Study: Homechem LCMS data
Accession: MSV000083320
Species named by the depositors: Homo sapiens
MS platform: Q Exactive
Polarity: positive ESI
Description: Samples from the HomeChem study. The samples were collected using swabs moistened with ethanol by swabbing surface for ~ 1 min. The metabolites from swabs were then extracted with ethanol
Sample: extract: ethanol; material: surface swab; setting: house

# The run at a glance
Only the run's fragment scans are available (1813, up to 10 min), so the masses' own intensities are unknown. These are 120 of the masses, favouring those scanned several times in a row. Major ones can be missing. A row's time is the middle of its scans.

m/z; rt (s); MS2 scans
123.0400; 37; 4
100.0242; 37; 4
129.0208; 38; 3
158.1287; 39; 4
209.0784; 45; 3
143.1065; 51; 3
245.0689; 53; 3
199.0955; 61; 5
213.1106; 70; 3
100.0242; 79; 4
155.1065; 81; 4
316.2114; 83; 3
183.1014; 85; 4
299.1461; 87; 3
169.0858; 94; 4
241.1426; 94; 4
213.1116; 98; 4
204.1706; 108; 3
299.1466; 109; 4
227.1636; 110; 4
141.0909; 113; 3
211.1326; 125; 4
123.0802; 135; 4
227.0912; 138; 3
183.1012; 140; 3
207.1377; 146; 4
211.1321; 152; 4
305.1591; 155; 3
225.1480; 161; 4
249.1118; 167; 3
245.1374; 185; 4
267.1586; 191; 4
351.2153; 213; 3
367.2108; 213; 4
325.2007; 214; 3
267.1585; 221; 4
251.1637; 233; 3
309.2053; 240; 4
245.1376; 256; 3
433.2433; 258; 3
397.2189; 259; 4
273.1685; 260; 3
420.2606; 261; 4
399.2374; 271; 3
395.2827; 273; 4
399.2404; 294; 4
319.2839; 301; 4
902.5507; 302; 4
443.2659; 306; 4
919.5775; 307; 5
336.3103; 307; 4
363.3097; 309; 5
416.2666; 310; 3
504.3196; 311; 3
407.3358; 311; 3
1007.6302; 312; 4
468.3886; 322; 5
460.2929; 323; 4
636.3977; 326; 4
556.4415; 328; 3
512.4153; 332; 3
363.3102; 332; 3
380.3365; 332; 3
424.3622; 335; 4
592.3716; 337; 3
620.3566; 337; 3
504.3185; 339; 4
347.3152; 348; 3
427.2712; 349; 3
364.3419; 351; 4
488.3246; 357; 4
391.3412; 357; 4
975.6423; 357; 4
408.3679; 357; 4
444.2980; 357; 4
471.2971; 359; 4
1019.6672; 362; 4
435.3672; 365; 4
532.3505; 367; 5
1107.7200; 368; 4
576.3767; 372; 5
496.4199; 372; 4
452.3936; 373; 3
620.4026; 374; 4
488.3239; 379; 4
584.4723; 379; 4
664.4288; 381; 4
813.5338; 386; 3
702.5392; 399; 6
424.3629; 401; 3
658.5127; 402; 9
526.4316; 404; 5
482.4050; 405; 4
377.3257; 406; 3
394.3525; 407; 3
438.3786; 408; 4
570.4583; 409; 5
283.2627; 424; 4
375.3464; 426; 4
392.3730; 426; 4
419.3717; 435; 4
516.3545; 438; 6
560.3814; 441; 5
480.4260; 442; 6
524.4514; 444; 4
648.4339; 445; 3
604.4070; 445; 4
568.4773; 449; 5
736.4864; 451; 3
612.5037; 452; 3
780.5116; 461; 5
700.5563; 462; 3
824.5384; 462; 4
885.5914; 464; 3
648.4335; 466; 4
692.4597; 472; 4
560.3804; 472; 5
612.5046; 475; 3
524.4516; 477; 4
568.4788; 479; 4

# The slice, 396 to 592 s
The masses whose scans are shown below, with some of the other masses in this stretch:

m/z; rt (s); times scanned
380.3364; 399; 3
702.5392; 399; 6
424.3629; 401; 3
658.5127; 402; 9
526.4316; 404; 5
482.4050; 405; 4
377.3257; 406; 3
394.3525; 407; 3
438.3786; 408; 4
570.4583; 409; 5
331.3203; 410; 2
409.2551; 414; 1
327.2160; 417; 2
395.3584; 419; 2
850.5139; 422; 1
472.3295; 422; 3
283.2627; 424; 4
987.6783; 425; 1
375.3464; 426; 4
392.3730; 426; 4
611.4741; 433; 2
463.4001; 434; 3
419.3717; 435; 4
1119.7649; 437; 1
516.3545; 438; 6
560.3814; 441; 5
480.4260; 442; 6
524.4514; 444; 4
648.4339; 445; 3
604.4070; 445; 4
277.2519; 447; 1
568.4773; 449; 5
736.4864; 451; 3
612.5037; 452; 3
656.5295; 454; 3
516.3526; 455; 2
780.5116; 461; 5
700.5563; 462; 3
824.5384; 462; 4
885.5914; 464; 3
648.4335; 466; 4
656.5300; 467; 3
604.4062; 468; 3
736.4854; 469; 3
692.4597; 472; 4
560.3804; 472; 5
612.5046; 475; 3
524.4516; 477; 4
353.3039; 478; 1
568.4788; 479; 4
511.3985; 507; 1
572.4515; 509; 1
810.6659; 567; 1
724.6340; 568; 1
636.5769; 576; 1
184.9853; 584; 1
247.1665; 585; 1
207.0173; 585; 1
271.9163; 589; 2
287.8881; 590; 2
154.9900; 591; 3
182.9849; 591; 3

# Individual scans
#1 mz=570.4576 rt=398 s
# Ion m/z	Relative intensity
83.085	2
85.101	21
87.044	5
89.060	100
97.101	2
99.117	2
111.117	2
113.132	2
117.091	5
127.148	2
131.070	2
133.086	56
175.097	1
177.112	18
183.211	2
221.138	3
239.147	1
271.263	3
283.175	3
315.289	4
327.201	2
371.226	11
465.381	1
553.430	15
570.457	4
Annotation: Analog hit: Polidocanol | CCCCCCCCCCCCOCCOCCOCCOCCOCCOCCOCCOCCOCCO | [M+NH4]+ | delta -30.0106 | -CH2O. That gives C29H60O9 ([M+NH4]+). The scaffold is a hypothesis.
Assigned peaks:
  570.457: C29H64NO9+ (precursor)
  553.430: C29H61O9+ loss of NH3
  327.201: C14H31O8+
  283.175: C12H27O7+
  271.263: C17H35O2+
  221.138: C10H21O5+
  183.211: C13H27+
  177.112: C8H17O4+
  175.097: C8H15O4+
  133.086: C6H13O3+
  131.070: C6H11O3+
  127.148: C9H19+
  117.091: C6H13O2+
  113.132: C8H17+
  111.117: C8H15+
  99.117: C7H15+
  97.101: C7H13+
  89.060: C4H9O2+
  87.044: C4H7O2+
  85.101: C6H13+
  83.085: C6H11+

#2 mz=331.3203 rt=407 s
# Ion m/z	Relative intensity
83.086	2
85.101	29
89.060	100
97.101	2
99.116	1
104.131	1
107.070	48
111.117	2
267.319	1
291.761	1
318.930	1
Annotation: Ion formula C20H43O3+; adduct and structure open. Possibly formed in the source.
Assigned peaks:
  107.070: C4H11O3+
  85.101: C6H13+

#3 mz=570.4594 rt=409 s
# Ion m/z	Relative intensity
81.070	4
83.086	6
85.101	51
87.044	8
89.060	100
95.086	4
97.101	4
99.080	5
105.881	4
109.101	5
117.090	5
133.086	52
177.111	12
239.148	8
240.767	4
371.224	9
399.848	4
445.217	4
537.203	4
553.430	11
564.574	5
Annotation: C29H64NO9+; most likely C29H60O9 as [M+NH4]+. No structure assigned.
Assigned peaks:
  553.430: C29H61O9+ loss of NH3
  239.148: C10H23O6+
  177.111: C8H17O4+
  133.086: C6H13O3+
  117.090: C6H13O2+
  109.101: C8H13+
  99.080: C6H11O+
  95.086: C7H11+
  89.060: C4H9O2+
  87.044: C4H7O2+
  85.101: C6H13+
  83.086: C6H11+

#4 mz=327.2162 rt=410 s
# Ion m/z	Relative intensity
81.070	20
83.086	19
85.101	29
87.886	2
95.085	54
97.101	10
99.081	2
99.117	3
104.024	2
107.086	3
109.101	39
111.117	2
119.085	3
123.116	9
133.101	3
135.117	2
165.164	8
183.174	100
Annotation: Ion formula probably C18H31O5+.
Assigned peaks:
  183.174: C12H23O+
  165.164: C12H21+
  123.116: C9H15+
  109.101: C8H13+
  97.101: C7H13+
  95.085: C7H11+
  85.101: C6H13+
  83.086: C6H11+
  81.070: C6H9+

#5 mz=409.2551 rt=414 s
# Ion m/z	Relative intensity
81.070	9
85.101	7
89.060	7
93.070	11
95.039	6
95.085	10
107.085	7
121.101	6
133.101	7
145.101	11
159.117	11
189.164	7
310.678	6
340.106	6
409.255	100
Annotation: C21H38NaO6+; most likely C21H38O6 as [M+Na]+. No structure assigned. Class: Fatty Acyls. This ion alone may not settle the call.
Assigned peaks:
  409.255: C21H38NaO6+ (precursor)
  189.164: C14H21+
  159.117: C12H15+
  145.101: C11H13+
  133.101: C10H13+
  121.101: C9H13+
  107.085: C8H11+
  95.085: C7H11+
  93.070: C7H9+
  85.101: C6H13+
  81.070: C6H9+

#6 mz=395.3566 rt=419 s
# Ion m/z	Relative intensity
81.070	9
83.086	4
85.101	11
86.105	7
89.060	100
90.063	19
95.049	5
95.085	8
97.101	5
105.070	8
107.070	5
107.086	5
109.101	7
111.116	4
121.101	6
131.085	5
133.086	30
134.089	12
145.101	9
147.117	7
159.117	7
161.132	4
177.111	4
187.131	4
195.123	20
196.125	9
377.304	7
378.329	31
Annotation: Ion formula probably C21H48NO5+. The selected precursor is its M+1 isotope peak.

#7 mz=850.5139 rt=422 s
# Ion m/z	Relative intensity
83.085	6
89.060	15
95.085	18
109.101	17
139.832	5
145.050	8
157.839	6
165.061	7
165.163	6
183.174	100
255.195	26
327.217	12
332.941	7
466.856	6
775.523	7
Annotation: C42H76NO16+; most likely C21H36O8 as [2M+NH4]+. No structure assigned. This ion alone may not settle the call.
Assigned peaks:
  327.217: C18H31O5+
  255.195: C15H27O3+
  183.174: C12H23O+
  165.163: C12H21+
  145.050: C6H9O4+
  109.101: C8H13+
  95.085: C7H11+
  89.060: C4H9O2+
  83.085: C6H11+

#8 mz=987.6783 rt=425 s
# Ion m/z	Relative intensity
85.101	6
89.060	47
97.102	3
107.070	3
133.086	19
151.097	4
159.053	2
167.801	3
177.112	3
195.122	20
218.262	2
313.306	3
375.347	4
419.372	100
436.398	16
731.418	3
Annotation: By mass alone: 133.086 C6H13O3+, 89.060 C4H9O2+, 85.101 C6H13+. Possible markers: 133.086 (polyethylene glycol unit), 89.060 (polyethylene glycol unit).

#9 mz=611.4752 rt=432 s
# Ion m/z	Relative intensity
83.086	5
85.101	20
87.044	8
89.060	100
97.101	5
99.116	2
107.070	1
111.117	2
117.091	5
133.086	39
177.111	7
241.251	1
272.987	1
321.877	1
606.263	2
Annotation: Ion formula C32H67O10+; adduct and structure open.
Assigned peaks:
  177.111: C8H17O4+
  133.086: C6H13O3+
  117.091: C6H13O2+
  97.101: C7H13+
  89.060: C4H9O2+
  87.044: C4H7O2+
  85.101: C6H13+
  83.086: C6H11+

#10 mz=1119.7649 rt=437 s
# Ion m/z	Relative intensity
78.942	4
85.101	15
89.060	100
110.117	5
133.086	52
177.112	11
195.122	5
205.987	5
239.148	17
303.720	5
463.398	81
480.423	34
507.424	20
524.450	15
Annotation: By mass alone: 133.086 C6H13O3+, 89.060 C4H9O2+, 85.101 C6H13+. Possible markers: 133.086 (polyethylene glycol unit), 89.060 (polyethylene glycol unit).

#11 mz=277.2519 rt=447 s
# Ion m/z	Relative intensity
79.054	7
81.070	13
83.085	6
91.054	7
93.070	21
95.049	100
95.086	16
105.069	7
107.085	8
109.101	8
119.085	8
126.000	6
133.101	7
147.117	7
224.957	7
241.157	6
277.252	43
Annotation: Ion formula C19H33O+; adduct and structure open.
Assigned peaks:
  277.252: C19H33O+ (precursor)
  147.117: C11H15+
  133.101: C10H13+
  119.085: C9H11+
  109.101: C8H13+
  107.085: C8H11+
  105.069: C8H9+
  95.086: C7H11+
  95.049: C6H7O+
  93.070: C7H9+
  91.054: C7H7+
  83.085: C6H11+
  81.070: C6H9+
  79.054: C6H7+

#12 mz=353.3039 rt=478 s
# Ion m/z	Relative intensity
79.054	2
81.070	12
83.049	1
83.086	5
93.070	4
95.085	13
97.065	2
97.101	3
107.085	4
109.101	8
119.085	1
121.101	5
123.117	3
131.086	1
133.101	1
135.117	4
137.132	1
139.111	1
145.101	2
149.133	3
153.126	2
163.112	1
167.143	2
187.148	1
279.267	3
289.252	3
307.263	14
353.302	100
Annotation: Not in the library, but it fragments like FA 18:2 ethyl ester offset by +44.0262 = +C2H4O. So [M+H]+ of C22H40O3. The link is tentative.
Assigned peaks:
  353.302: C22H41O3+ (precursor)
  307.263: C20H35O2+ loss of C2H6O
  289.252: C20H33O+
  167.143: C11H19O+
  163.112: C11H15O+
  153.126: C10H17O+
  149.133: C11H17+
  139.111: C9H15O+
  137.132: C10H17+
  135.117: C10H15+
  133.101: C10H13+
  123.117: C9H15+
  121.101: C9H13+
  119.085: C9H11+
  109.101: C8H13+
  107.085: C8H11+
  97.101: C7H13+
  97.065: C6H9O+
  95.085: C7H11+
  93.070: C7H9+
  83.086: C6H11+
  83.049: C5H7O+
  81.070: C6H9+
  79.054: C6H7+

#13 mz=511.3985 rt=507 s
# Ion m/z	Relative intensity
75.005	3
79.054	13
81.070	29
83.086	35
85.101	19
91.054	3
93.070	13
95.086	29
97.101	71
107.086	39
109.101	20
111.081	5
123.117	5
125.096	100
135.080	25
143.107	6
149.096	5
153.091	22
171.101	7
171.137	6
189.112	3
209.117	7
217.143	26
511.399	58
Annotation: Ion formula probably C30H55O6+. This ion alone may not settle the call.
Assigned peaks:
  511.399: C30H55O6+ (precursor)
  217.143: C11H21O4+
  209.117: C12H17O3+
  171.137: C10H19O2+
  171.101: C9H15O3+
  153.091: C9H13O2+
  149.096: C10H13O+
  143.107: C8H15O2+
  135.080: C9H11O+
  125.096: C8H13O+
  123.117: C9H15+
  111.081: C7H11O+
  109.101: C8H13+
  107.086: C8H11+
  97.101: C7H13+
  95.086: C7H11+
  93.070: C7H9+
  85.101: C6H13+
  83.086: C6H11+
  81.070: C6H9+
  79.054: C6H7+

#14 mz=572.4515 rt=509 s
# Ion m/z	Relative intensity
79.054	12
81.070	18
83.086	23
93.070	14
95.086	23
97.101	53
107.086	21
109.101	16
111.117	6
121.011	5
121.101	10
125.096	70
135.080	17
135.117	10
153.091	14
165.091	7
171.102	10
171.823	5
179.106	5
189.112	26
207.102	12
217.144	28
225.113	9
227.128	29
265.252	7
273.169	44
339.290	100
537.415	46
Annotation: C32H62NO7+; most likely C32H58O7 as [M+NH4]+. No structure assigned.
Assigned peaks:
  537.415: C32H57O6+ loss of H2O + NH3
  339.290: C21H39O3+
  273.169: C14H25O5+
  265.252: C18H33O+
  227.128: C12H19O4+
  217.144: C11H21O4+
  207.102: C12H15O3+
  189.112: C9H17O4+
  179.106: C11H15O2+
  171.102: C9H15O3+
  165.091: C10H13O2+
  153.091: C9H13O2+
  135.117: C10H15+
  135.080: C9H11O+
  125.096: C8H13O+
  121.101: C9H13+
  111.117: C8H15+
  109.101: C8H13+
  107.086: C8H11+
  97.101: C7H13+
  95.086: C7H11+
  93.070: C7H9+
  83.086: C6H11+
  81.070: C6H9+
  79.054: C6H7+

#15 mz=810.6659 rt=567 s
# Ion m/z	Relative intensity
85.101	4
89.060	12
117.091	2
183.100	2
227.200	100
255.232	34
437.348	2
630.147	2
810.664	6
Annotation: C44H92NO11+; most likely C44H88O11 as [M+NH4]+. No structure assigned. A better scan would help confirm this.
Assigned peaks:
  810.664: C44H92NO11+ (precursor)
  255.232: C16H31O2+
  227.200: C14H27O2+
  85.101: C6H13+
Structure candidates for C44H88O11 [M+NH4]+, most likely first:
  CCCCCCCCCCCCCC(=O)OCCOCCOCCOCCOCCOCCOCCOCCOCCOCCCCCCCCCCCC (in silico) 0.10
  CCCCCCCCCCCCCCOCCOCCOCCOCCOCCOCCOCCOCCOCCOC(=O)CCCCCCCCCCC (in silico) 0.05
  none of these 0.85

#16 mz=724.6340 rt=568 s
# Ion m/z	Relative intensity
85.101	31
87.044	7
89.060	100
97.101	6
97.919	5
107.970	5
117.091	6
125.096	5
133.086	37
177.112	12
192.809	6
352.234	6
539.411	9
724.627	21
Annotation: By mass alone: 133.086 C6H13O3+, 125.096 C8H13O+, 117.091 C6H13O2+, 97.101 C7H13+, 89.060 C4H9O2+, 87.044 C4H7O2+, 85.101 C6H13+. Possible markers: 133.086 (polyethylene glycol unit), 89.060 (polyethylene glycol unit).

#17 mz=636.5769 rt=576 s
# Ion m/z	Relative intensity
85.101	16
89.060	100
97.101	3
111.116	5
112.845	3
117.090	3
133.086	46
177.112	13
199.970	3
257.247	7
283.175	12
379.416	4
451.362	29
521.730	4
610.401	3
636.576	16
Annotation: Tentatively CCCCCCCCCCCCCCCCCCOCCOCCOCCOCCOCCOCCOCCCCCC or a related isomer (C36H74O7, [M+NH4]+).
Assigned peaks:
  636.576: C36H78NO7+ (precursor)
  451.362: C24H51O7+
  283.175: C12H27O7+
  257.247: C16H33O2+
  111.116: C8H15+
  85.101: C6H13+

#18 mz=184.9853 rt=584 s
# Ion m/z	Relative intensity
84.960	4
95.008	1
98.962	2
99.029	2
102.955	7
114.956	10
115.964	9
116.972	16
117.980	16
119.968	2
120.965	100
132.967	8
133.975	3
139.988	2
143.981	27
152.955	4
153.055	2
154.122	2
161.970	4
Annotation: Likely inorganic or metal-containing ion. A better scan would help confirm this.

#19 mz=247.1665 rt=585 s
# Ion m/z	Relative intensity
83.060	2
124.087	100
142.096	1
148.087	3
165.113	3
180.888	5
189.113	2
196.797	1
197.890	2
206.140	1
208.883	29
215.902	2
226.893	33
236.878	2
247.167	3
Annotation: Ion formula probably C12H19N6+. This ion alone may not settle the call.
Assigned peaks:
  247.167: C12H19N6+ (precursor)
  124.087: C6H10N3+

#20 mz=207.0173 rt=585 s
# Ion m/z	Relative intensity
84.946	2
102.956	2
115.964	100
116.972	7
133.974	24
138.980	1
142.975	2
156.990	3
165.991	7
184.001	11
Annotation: Likely inorganic or metal-containing ion. A better scan would help confirm this.

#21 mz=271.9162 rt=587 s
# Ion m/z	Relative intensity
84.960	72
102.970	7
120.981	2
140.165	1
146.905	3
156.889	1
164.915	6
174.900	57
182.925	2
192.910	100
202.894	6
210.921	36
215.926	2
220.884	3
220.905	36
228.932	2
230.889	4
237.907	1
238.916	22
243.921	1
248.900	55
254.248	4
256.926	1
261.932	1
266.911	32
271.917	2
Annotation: Likely inorganic or metal-containing ion.

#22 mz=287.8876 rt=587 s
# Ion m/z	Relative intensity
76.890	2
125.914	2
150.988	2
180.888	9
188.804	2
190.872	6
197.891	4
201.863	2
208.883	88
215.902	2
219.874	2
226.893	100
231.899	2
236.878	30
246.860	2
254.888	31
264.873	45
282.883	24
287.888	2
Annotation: Likely inorganic or metal-containing ion.

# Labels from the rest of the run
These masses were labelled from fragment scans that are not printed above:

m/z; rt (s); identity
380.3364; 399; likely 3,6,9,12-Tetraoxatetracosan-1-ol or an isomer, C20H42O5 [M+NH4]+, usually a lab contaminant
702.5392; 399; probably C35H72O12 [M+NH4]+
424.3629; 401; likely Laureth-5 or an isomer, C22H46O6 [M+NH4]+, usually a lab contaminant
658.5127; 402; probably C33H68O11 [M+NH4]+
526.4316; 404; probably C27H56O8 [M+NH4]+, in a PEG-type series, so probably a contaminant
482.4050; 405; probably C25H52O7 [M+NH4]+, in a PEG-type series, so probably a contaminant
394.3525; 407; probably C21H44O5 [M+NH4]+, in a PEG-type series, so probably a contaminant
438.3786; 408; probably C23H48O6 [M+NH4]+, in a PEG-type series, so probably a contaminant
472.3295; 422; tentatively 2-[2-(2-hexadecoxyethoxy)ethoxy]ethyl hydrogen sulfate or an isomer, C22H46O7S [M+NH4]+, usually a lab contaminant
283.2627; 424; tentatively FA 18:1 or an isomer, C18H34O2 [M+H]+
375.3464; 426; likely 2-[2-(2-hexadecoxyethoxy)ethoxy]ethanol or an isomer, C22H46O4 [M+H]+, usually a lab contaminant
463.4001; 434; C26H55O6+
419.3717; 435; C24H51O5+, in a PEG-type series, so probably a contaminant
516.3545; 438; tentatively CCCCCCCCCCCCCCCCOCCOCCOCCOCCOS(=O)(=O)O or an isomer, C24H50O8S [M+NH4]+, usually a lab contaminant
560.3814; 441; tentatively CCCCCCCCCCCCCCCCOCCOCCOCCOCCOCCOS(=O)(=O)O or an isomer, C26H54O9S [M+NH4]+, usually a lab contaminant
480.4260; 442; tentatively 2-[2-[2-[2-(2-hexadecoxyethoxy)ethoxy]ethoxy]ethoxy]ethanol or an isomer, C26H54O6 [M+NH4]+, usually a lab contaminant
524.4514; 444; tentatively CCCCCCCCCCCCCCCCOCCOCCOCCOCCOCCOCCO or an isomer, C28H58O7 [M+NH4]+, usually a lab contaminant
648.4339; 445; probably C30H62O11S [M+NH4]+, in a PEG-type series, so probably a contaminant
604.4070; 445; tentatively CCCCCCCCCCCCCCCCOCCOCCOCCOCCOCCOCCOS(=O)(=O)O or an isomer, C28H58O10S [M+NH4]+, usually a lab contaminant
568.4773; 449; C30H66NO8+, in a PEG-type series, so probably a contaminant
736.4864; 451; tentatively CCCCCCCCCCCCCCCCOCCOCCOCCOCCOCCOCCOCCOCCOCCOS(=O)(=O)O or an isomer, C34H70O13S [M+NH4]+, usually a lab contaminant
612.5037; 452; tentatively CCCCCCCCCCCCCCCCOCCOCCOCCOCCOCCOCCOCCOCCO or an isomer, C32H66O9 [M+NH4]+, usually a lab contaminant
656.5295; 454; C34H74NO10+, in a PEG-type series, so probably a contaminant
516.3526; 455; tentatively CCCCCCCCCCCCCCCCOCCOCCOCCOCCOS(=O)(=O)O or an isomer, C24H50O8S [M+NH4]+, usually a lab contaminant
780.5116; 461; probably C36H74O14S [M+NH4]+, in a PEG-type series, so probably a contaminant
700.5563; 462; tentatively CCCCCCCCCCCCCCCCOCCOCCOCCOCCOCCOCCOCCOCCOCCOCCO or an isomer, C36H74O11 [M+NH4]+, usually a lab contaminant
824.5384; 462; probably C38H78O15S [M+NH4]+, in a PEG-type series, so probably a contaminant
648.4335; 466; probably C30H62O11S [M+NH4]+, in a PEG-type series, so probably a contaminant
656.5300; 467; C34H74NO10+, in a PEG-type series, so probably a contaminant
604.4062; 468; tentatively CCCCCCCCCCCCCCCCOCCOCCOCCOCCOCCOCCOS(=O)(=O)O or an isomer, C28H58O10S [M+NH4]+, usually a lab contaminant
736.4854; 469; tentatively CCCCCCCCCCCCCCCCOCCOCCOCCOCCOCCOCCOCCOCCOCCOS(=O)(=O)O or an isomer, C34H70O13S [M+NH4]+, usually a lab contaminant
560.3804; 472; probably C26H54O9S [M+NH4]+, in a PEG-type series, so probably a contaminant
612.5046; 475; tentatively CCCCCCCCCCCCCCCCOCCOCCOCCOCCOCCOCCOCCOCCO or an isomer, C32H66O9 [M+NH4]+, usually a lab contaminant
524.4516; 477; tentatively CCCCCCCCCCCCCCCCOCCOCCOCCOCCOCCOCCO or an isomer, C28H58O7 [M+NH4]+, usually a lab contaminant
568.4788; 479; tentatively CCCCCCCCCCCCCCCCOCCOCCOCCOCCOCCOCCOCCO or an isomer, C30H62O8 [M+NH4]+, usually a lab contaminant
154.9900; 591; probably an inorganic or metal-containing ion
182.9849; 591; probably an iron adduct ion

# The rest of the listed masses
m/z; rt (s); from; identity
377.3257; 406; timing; probably [M+H]+ of the molecule that gives 394.3525 (C21H44O5), in a PEG-type series, so probably a contaminant
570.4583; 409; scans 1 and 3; probably C29H60O9 [M+NH4]+, in a PEG-type series, so probably a contaminant
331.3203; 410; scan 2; C20H43O3+, in a PEG-type series, so probably a contaminant
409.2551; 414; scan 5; probably C21H38O6 [M+Na]+
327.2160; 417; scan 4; tentatively C18H31O5+
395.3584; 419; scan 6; perhaps an isotope peak of C21H48NO5+
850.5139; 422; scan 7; probably C21H36O8 [2M+NH4]+
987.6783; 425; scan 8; unknown
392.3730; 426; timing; probably [M+NH4]+ of the molecule that gives 375.3464 (likely 2-[2-(2-hexadecoxyethoxy)ethoxy]ethanol or an isomer), usually a lab contaminant
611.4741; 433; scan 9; C32H67O10+
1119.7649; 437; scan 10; unknown
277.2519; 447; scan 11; C19H33O+
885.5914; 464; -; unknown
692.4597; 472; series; likely a PEG-type polymer or detergent, in a series with steps of C2H4O
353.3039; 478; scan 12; probably C22H40O3 [M+H]+
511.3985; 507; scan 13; tentatively C30H55O6+
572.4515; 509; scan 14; probably C32H58O7 [M+NH4]+
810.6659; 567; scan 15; probably C44H88O11 [M+NH4]+
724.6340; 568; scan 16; unknown
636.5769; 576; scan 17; tentatively CCCCCCCCCCCCCCCCCCOCCOCCOCCOCCOCCOCCOCCCCCC or an isomer, C36H74O7 [M+NH4]+, usually a lab contaminant
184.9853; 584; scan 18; probably an inorganic or metal-containing ion
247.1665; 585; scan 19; tentatively C12H19N6+
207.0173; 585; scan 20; probably an inorganic or metal-containing ion
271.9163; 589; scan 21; probably an inorganic or metal-containing ion
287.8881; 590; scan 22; probably an inorganic or metal-containing ion

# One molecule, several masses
- At 407 s, 2 masses probably come from one molecule, C21H44O5, in a PEG-type series, so probably a contaminant: 394.3525 [M+NH4]+ and 377.3257 [M+H]+.
- At 426 s, 2 masses probably come from one molecule, likely 2-[2-(2-hexadecoxyethoxy)ethoxy]ethanol or an isomer (C22H46O4), usually a lab contaminant: 375.3464 [M+H]+ and 392.3730 [M+NH4]+.